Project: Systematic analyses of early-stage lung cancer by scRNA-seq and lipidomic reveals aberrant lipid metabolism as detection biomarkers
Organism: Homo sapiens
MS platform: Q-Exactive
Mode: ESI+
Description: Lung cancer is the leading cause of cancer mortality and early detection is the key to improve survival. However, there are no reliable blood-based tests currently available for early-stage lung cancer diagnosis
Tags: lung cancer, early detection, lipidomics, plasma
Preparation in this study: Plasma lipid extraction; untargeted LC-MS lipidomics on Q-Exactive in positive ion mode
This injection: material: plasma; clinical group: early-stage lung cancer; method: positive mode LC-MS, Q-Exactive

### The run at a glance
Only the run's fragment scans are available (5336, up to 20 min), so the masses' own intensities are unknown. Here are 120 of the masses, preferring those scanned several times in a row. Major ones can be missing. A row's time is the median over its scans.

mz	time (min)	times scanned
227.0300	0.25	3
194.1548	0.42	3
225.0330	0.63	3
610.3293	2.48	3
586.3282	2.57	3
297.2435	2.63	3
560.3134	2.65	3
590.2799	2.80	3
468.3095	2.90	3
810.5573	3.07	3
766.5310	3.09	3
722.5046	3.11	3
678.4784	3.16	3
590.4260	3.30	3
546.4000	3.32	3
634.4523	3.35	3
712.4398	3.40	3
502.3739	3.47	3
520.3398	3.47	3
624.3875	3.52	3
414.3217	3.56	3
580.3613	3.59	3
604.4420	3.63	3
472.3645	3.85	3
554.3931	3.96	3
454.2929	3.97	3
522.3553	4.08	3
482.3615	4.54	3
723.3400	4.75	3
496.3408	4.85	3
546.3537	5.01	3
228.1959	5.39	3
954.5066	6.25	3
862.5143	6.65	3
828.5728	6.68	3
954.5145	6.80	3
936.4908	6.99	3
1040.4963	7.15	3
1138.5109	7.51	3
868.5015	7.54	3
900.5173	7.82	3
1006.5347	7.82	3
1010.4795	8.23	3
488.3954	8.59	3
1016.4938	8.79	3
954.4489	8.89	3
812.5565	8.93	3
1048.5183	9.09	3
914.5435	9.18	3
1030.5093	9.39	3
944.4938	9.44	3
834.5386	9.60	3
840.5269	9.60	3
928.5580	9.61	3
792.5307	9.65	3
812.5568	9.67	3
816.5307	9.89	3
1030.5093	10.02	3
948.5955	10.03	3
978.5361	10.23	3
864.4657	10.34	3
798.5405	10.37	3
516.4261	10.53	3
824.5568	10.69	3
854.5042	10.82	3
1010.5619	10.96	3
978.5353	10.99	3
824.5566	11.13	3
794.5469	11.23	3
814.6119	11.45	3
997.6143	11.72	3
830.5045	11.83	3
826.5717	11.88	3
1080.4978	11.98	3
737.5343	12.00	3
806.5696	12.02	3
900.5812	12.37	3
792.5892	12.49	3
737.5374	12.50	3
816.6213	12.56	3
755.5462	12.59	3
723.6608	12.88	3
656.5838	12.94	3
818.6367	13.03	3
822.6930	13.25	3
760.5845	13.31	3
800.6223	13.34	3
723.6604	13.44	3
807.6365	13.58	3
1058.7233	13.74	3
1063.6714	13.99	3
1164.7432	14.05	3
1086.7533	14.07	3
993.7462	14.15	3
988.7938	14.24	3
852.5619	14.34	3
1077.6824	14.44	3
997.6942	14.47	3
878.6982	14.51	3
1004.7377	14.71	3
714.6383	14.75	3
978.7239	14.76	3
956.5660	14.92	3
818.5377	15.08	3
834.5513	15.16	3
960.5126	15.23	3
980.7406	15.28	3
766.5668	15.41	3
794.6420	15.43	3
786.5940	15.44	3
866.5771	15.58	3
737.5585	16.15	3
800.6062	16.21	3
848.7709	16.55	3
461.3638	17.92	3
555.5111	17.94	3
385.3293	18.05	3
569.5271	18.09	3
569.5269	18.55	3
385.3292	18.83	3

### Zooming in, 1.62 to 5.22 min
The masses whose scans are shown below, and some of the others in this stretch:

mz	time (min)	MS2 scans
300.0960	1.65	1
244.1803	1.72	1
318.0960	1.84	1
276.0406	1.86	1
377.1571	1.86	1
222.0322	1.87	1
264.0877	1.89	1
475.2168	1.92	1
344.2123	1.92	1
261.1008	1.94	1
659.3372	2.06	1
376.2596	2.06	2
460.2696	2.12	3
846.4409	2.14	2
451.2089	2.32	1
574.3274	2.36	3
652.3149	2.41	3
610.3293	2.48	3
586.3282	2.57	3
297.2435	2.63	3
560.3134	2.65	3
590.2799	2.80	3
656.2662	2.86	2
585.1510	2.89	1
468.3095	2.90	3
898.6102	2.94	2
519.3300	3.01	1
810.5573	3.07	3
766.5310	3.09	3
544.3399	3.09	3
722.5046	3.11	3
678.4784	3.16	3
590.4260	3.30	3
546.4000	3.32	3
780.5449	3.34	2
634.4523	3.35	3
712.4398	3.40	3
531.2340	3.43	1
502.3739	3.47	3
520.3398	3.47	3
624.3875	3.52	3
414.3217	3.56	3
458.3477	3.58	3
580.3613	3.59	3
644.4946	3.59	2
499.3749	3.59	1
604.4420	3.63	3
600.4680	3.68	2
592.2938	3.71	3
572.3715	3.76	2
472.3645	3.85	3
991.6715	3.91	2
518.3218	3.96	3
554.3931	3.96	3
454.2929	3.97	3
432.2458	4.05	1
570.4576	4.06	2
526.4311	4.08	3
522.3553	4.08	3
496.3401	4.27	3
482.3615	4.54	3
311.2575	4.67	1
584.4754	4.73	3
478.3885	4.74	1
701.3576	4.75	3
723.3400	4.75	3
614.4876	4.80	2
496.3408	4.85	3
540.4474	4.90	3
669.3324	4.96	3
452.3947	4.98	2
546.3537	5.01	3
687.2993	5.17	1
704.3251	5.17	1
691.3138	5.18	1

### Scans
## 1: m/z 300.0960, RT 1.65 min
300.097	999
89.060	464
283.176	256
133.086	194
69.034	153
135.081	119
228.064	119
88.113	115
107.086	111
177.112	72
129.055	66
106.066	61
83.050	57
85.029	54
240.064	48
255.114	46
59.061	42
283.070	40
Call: Best ion formula, uncertain: C13H15N3NaO4+.
Peak assignments:
  m/z 300.097 C13H15N3NaO4+ precursor
  m/z 283.070 C13H12N2NaO4+ (loss of NH3)
  m/z 240.064 C12H11NNaO3+ (loss of CH4N2O)
  m/z 228.064 C11H11NNaO3+ (loss of C2H4N2O)
  m/z 135.081 C9H11O+
  m/z 129.055 C6H9O3+
  m/z 107.086 C8H11+
  m/z 106.066 C7H8N+
  m/z 89.060 C4H9O2+
  m/z 85.029 C4H5O2+
  m/z 83.050 C5H7O+
  m/z 69.034 C4H5O+
  m/z 59.061 C2H7N2+

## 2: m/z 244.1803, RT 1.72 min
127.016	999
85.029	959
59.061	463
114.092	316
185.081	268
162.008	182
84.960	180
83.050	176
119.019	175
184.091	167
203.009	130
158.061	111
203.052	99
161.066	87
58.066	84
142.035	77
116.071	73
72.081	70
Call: Small ions: 72.081 C4H10N+, 59.061 C2H7N2+, 58.066 C3H8N+. No confident formula. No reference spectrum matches.

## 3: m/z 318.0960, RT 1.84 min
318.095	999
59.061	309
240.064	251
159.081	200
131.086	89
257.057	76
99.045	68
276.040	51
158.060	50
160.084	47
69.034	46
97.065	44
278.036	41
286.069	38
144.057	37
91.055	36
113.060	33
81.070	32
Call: Ion C14H17NNaO6+, likely [M+Na]+ of C14H17NO6; structure open. Another ion of the same compound would help confirm this.
Peak assignments:
  m/z 318.095 C14H17NNaO6+ precursor
  m/z 286.069 C13H13NNaO5+ (loss of CH4O)
  m/z 240.064 C12H11NNaO3+ (loss of C2H6O3)
  m/z 159.081 C11H11O+
  m/z 158.060 C10H8NO+
  m/z 144.057 C10H8O+•
  m/z 131.086 C10H11+
  m/z 113.060 C6H9O2+
  m/z 99.045 C5H7O2+
  m/z 97.065 C6H9O+
  m/z 91.055 C7H7+
  m/z 81.070 C6H9+
  m/z 69.034 C4H5O+

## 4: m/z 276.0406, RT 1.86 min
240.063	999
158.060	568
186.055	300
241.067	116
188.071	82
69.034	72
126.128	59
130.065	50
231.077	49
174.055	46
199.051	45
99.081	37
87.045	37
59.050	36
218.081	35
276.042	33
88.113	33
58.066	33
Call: Best ion formula, uncertain: C10H11N3NaO3S+. Another ion of the same compound would help confirm this. Much of the strong signal is not assigned to this ion.

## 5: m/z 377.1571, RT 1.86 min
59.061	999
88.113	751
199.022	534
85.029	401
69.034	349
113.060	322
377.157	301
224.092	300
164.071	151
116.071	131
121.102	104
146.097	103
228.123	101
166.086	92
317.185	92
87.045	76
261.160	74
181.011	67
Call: Best ion formula, uncertain: C18H26NaO7+. Another ion of the same compound would help confirm this. Much of the strong signal is not assigned to this ion.

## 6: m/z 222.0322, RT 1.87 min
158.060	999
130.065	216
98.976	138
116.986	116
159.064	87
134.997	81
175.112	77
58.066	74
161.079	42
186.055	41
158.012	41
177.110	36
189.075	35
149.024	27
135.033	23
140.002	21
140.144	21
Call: Ion C11H9ClNO2+, likely [M+H]+ of C11H8ClNO2; structure open.
Peak assignments:
  m/z 186.055 C11H8NO2+ (loss of HCl)
  m/z 158.060 C10H8NO+ (loss of CHClO)
  m/z 130.065 C9H8N+ (loss of C2HClO2)

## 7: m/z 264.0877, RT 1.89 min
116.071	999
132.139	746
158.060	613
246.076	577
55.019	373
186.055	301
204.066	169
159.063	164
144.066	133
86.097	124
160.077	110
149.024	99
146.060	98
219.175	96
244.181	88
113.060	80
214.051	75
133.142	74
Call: Ion C13H14NO5+, likely [M+H]+ of C13H13NO5; structure open.
Peak assignments:
  m/z 246.076 C13H12NO4+ (loss of H2O)
  m/z 214.051 C12H8NO3+
  m/z 204.066 C11H10NO3+ (loss of C2H4O2)
  m/z 186.055 C11H8NO2+ (loss of C2H6O3)
  m/z 160.077 C10H10NO+
  m/z 158.060 C10H8NO+
  m/z 149.024 C8H5O3+
  m/z 146.060 C9H8NO+
  m/z 144.066 C6H10NO3+
  m/z 116.071 C5H10NO2+
  m/z 113.060 C6H9O2+
  m/z 55.019 C3H3O+

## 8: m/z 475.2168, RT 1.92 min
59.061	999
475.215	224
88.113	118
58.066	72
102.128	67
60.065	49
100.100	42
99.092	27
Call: Small ions: 102.128 C6H16N+, 88.113 C5H14N+, 59.061 C2H7N2+, 58.066 C3H8N+. No confident formula. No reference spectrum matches.

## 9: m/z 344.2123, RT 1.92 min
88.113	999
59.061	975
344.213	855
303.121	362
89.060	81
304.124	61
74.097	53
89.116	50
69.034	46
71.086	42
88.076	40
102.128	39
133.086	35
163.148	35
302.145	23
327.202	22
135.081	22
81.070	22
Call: Small ions: 89.060 C4H9O2+, 88.113 C5H14N+, 74.097 C4H12N+, 59.061 C2H7N2+. No confident formula. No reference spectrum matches.

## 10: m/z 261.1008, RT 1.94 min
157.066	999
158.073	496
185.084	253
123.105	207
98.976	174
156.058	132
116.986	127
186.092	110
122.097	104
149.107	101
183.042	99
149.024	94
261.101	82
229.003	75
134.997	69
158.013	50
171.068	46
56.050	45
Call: Small ions: 122.097 C8H12N+. Tentative formulas, best first: C10H18N2O4P+ 0.08. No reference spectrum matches.

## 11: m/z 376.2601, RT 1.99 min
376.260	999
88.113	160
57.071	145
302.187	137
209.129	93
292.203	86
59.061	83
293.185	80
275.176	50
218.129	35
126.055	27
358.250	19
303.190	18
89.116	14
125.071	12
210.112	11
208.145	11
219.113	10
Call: Ion formula C21H34N3O3+; adduct and structure open. Likely class: Benzene and substituted derivatives.
Peak assignments:
  m/z 376.260 C21H34N3O3+ precursor
  m/z 358.250 C21H32N3O2+ (loss of H2O)
  m/z 302.187 C17H24N3O2+ (loss of C4H10O)
  m/z 292.203 C16H26N3O2+ (loss of C5H8O)
  m/z 275.176 C16H23N2O2+
  m/z 219.113 C12H15N2O2+
  m/z 218.129 C12H16N3O+
  m/z 210.112 C11H16NO3+
  m/z 209.129 C11H17N2O2+
  m/z 208.145 C11H18N3O+
  m/z 126.055 C6H8NO2+
  m/z 125.071 C6H9N2O+
  m/z 88.113 C5H14N+
  m/z 59.061 C2H7N2+
  m/z 57.071 C4H9+

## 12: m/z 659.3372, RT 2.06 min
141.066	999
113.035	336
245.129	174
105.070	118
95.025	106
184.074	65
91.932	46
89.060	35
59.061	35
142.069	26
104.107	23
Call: Small ions: 141.066 C6H9N2O2+, 105.070 C8H9+. No confident formula. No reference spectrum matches.

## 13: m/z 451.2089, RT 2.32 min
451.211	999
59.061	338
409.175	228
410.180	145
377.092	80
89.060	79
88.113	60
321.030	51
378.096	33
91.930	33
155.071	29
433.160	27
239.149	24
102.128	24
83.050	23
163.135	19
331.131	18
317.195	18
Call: Best ion formula, uncertain: C25H32NaO6+. Another ion of the same compound would help confirm this.

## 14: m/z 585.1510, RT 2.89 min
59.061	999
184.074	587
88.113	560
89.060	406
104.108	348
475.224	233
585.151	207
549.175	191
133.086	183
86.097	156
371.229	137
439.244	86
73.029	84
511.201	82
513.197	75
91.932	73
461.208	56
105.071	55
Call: Mass differences fit HCl to 549.175. Small ions: 105.071 C8H9+, 104.108 C5H14NO+, 89.060 C4H9O2+, 88.113 C5H14N+, 86.097 C5H12N+, 73.029 C3H5O2+, 59.061 C2H7N2+. Commonly read as 104.108 (choline), 89.060 (polyethylene glycol unit), though other structures fit. No confident formula. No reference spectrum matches.

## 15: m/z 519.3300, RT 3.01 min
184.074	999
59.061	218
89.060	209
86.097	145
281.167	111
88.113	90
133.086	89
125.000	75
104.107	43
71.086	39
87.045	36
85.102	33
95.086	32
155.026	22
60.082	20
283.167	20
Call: Small ions: 89.060 C4H9O2+, 88.113 C5H14N+, 86.097 C5H12N+, 59.061 C2H7N2+. Commonly read as 89.060 (polyethylene glycol unit), though other structures fit. No confident formula. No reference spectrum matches.

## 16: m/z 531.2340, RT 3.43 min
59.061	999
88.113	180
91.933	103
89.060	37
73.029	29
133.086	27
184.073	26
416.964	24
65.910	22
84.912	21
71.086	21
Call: Small ions: 88.113 C5H14N+, 59.061 C2H7N2+. No confident formula. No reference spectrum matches.

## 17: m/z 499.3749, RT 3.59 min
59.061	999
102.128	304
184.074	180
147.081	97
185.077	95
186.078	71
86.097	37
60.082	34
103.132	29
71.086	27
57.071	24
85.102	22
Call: Ion formula C27H51N2O6+; adduct and structure open. Another ion of the same compound would help confirm this.
Peak assignments:
  m/z 186.078 C8H12NO4+
  m/z 185.077 C4H13N2O6+
  m/z 147.081 C10H11O+
  m/z 102.128 C6H16N+
  m/z 59.061 C2H7N2+

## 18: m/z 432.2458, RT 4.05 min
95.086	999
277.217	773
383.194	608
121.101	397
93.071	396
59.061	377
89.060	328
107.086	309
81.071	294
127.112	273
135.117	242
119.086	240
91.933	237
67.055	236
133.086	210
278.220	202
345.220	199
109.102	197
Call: Small ions: 135.117 C10H15+, 121.101 C9H13+, 119.086 C9H11+, 109.102 C8H13+, 107.086 C8H11+, 95.086 C7H11+, 93.071 C7H9+, 89.060 C4H9O2+, 81.071 C6H9+, 67.055 C5H7+, 59.061 C2H7N2+. Commonly read as 89.060 (polyethylene glycol unit), though other structures fit. No confident formula. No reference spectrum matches.

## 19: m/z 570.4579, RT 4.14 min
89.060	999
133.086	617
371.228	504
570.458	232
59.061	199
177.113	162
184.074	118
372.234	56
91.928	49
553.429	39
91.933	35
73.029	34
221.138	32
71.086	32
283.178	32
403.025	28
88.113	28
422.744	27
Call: Ion C29H64NO9+, likely [M+NH4]+ of C29H60O9; structure open.
Peak assignments:
  m/z 570.458 C29H64NO9+ precursor
  m/z 371.228 C16H35O9+
  m/z 177.113 C8H17O4+
  m/z 133.086 C6H13O3+
  m/z 89.060 C4H9O2+
Structure candidates for C29H60O9 [M+NH4]+, most likely first:
  CCCCCCCCCCCC(C)OCCOCCOCCOCCOCCOCCOCCOCCO, p=0.26
  CCCCCCCCCCCCCOCCOCCOCCOCCOCCOCCOCCOCCO, p=0.14
  CCCCCCCCCCC(CC)OCCOCCOCCOCCOCCOCCOCCOCCO (in silico), p=0.04
  CCCCCCC(CCCCCC)OCCOCCOCCOCCOCCOCCOCCOCCO (in silico), p=0.03
  not listed, p=0.53

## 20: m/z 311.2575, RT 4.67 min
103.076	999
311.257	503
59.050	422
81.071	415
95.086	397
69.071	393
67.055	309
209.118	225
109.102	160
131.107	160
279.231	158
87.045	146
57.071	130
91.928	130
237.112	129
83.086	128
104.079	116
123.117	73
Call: Mass differences fit CH4O to 279.231. Tentative formulas, best first: C19H35O3+ 0.72. Under C19H35O3+: assigned product ions: 279.231 C18H31O2+, 131.107 C7H15O2+, 123.117 C9H15+, 109.102 C8H13+, 103.076 C5H11O2+, 95.086 C7H11+, 87.045 C4H7O2+, 83.086 C6H11+, 81.071 C6H9+, 69.071 C5H9+, 67.055 C5H7+, 59.050 C3H7O+, 57.071 C4H9+. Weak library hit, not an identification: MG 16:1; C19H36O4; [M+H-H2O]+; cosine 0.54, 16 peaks. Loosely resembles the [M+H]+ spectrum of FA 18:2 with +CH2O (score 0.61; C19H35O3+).

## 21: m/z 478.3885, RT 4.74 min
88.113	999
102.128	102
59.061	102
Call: Ion formula C29H52NO4+; adduct and structure open.
Peak assignments:
  m/z 102.128 C6H16N+
  m/z 88.113 C5H14N+

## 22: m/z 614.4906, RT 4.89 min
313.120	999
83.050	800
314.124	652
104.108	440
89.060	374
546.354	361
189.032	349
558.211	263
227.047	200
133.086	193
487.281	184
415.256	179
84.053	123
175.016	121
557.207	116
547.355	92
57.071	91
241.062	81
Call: Small ions: 104.108 C5H14NO+, 89.060 C4H9O2+, 57.071 C4H9+. Commonly read as 104.108 (choline), 89.060 (polyethylene glycol unit), though other structures fit. No confident formula. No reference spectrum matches.

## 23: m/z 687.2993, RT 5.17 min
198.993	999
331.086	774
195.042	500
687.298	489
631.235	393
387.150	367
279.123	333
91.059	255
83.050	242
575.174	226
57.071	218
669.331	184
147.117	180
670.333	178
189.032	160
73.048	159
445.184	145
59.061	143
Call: Small ions: 147.117 C11H15+, 59.061 C2H7N2+, 57.071 C4H9+. No confident formula. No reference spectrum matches.

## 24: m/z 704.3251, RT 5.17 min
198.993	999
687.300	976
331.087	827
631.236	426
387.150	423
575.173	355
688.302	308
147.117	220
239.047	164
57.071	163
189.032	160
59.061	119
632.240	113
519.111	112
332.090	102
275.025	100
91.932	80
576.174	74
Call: Mass differences fit NH3 to 687.300. Tentative formulas, best first: C38H44F2N5O6+ 0.84. Under C38H44F2N5O6+: assigned product ions: 687.300 C38H41F2N4O6+, 631.236 C34H33F2N4O6+, 575.173 C30H25F2N4O6+, 519.111 C26H17F2N4O6+, 147.117 C11H15+, 59.061 C2H7N2+, 57.071 C4H9+. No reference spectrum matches.

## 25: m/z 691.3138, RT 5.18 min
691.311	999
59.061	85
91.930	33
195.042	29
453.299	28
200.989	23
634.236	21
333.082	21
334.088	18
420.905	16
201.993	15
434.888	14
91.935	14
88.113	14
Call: Best ion formula, uncertain: C34H54NaO9P2+. Another ion of the same compound would help confirm this.

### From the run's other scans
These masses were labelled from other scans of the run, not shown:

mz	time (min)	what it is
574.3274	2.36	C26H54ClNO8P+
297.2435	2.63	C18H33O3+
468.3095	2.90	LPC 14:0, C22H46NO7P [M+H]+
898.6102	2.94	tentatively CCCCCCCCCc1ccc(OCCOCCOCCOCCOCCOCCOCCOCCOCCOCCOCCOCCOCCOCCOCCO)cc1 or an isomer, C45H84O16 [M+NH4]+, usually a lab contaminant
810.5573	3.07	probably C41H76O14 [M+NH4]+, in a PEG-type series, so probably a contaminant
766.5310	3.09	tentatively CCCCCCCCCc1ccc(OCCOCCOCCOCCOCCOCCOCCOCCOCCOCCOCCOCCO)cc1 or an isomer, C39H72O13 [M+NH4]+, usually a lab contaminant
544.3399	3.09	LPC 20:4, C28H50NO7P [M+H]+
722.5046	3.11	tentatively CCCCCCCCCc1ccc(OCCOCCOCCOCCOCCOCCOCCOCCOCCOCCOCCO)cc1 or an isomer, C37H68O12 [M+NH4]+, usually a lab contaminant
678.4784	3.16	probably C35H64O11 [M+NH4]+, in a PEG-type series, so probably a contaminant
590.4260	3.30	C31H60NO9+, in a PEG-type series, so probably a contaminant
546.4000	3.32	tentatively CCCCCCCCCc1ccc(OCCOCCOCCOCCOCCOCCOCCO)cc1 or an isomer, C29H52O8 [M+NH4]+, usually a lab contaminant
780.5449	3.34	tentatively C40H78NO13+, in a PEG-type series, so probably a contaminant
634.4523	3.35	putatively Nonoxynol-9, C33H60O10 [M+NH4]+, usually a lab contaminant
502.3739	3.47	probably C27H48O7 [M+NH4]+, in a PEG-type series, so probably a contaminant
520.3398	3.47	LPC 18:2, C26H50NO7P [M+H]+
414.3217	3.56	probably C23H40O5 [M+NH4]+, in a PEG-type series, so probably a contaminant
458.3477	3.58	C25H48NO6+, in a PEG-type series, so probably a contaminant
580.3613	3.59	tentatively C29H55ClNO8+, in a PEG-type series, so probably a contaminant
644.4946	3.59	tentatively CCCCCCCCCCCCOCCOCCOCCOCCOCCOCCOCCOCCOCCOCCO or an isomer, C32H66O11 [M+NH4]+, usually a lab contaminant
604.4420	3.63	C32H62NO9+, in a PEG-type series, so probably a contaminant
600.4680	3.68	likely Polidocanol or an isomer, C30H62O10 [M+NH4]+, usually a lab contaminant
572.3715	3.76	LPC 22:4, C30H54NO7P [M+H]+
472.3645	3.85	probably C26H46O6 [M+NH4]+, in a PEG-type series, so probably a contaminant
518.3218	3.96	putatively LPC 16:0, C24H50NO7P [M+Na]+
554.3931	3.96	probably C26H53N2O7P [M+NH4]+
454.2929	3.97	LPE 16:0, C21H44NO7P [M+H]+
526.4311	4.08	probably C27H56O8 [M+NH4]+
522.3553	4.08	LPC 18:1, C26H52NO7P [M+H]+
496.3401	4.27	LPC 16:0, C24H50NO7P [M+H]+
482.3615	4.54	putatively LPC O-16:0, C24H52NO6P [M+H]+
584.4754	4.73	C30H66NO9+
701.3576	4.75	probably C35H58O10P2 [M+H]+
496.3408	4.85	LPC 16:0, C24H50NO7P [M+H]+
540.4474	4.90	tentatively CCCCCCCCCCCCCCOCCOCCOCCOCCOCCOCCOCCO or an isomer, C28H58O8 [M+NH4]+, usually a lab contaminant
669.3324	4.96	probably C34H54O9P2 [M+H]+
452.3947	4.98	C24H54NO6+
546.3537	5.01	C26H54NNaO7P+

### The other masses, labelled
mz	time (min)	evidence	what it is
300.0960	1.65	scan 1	tentatively C13H15N3NaO4+
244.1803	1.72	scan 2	unknown
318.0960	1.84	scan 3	probably C14H17NO6 [M+Na]+
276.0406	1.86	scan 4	tentatively C10H11N3NaO3S+ (the spectrum may be mixed)
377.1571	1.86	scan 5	tentatively C18H26NaO7+ (the spectrum may be mixed)
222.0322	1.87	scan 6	probably C11H8ClNO2 [M+H]+
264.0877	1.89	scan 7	probably C13H13NO5 [M+H]+
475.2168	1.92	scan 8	unknown
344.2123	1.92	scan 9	unknown
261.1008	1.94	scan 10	unknown
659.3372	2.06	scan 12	unknown
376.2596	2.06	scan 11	C21H34N3O3+
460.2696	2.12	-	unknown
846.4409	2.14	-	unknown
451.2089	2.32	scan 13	tentatively C25H32NaO6+
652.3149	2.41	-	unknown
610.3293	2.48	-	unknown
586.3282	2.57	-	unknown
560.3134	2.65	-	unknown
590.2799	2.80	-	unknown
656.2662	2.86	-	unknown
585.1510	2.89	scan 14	unknown
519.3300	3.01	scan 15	unknown
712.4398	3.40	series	probably a PEG-type polymer or detergent, in a series with steps of C2H4O
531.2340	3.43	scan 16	unknown
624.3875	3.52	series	probably a PEG-type polymer or detergent, in a series with steps of C2H4O
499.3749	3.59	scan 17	probably C27H51N2O6+
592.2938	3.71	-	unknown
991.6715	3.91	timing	probably [2M+H]+ of the molecule that gives 518.3218 (putatively LPC 16:0)
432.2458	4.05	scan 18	unknown
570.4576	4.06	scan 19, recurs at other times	probably C29H60O9 [M+NH4]+ (perhaps background, or a peak's tail)
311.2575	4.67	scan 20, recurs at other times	unknown (perhaps background, or a peak's tail)
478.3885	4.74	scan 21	C29H52NO4+
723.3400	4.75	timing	probably [M+Na]+ of the molecule that gives 701.3576 (C35H58O10P2)
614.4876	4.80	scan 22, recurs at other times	unknown (perhaps background, or a peak's tail)
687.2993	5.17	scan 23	unknown
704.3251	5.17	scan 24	unknown
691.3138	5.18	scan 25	tentatively C34H54NaO9P2+

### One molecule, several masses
- At 3.96 min, 2 masses probably come from one molecule, putatively LPC 16:0 (C24H50NO7P): 518.3218 [M+Na]+ and 991.6715 [2M+H]+.
- At 4.75 min, 2 masses probably come from one molecule, C35H58O10P2: 701.3576 [M+H]+ and 723.3400 [M+Na]+.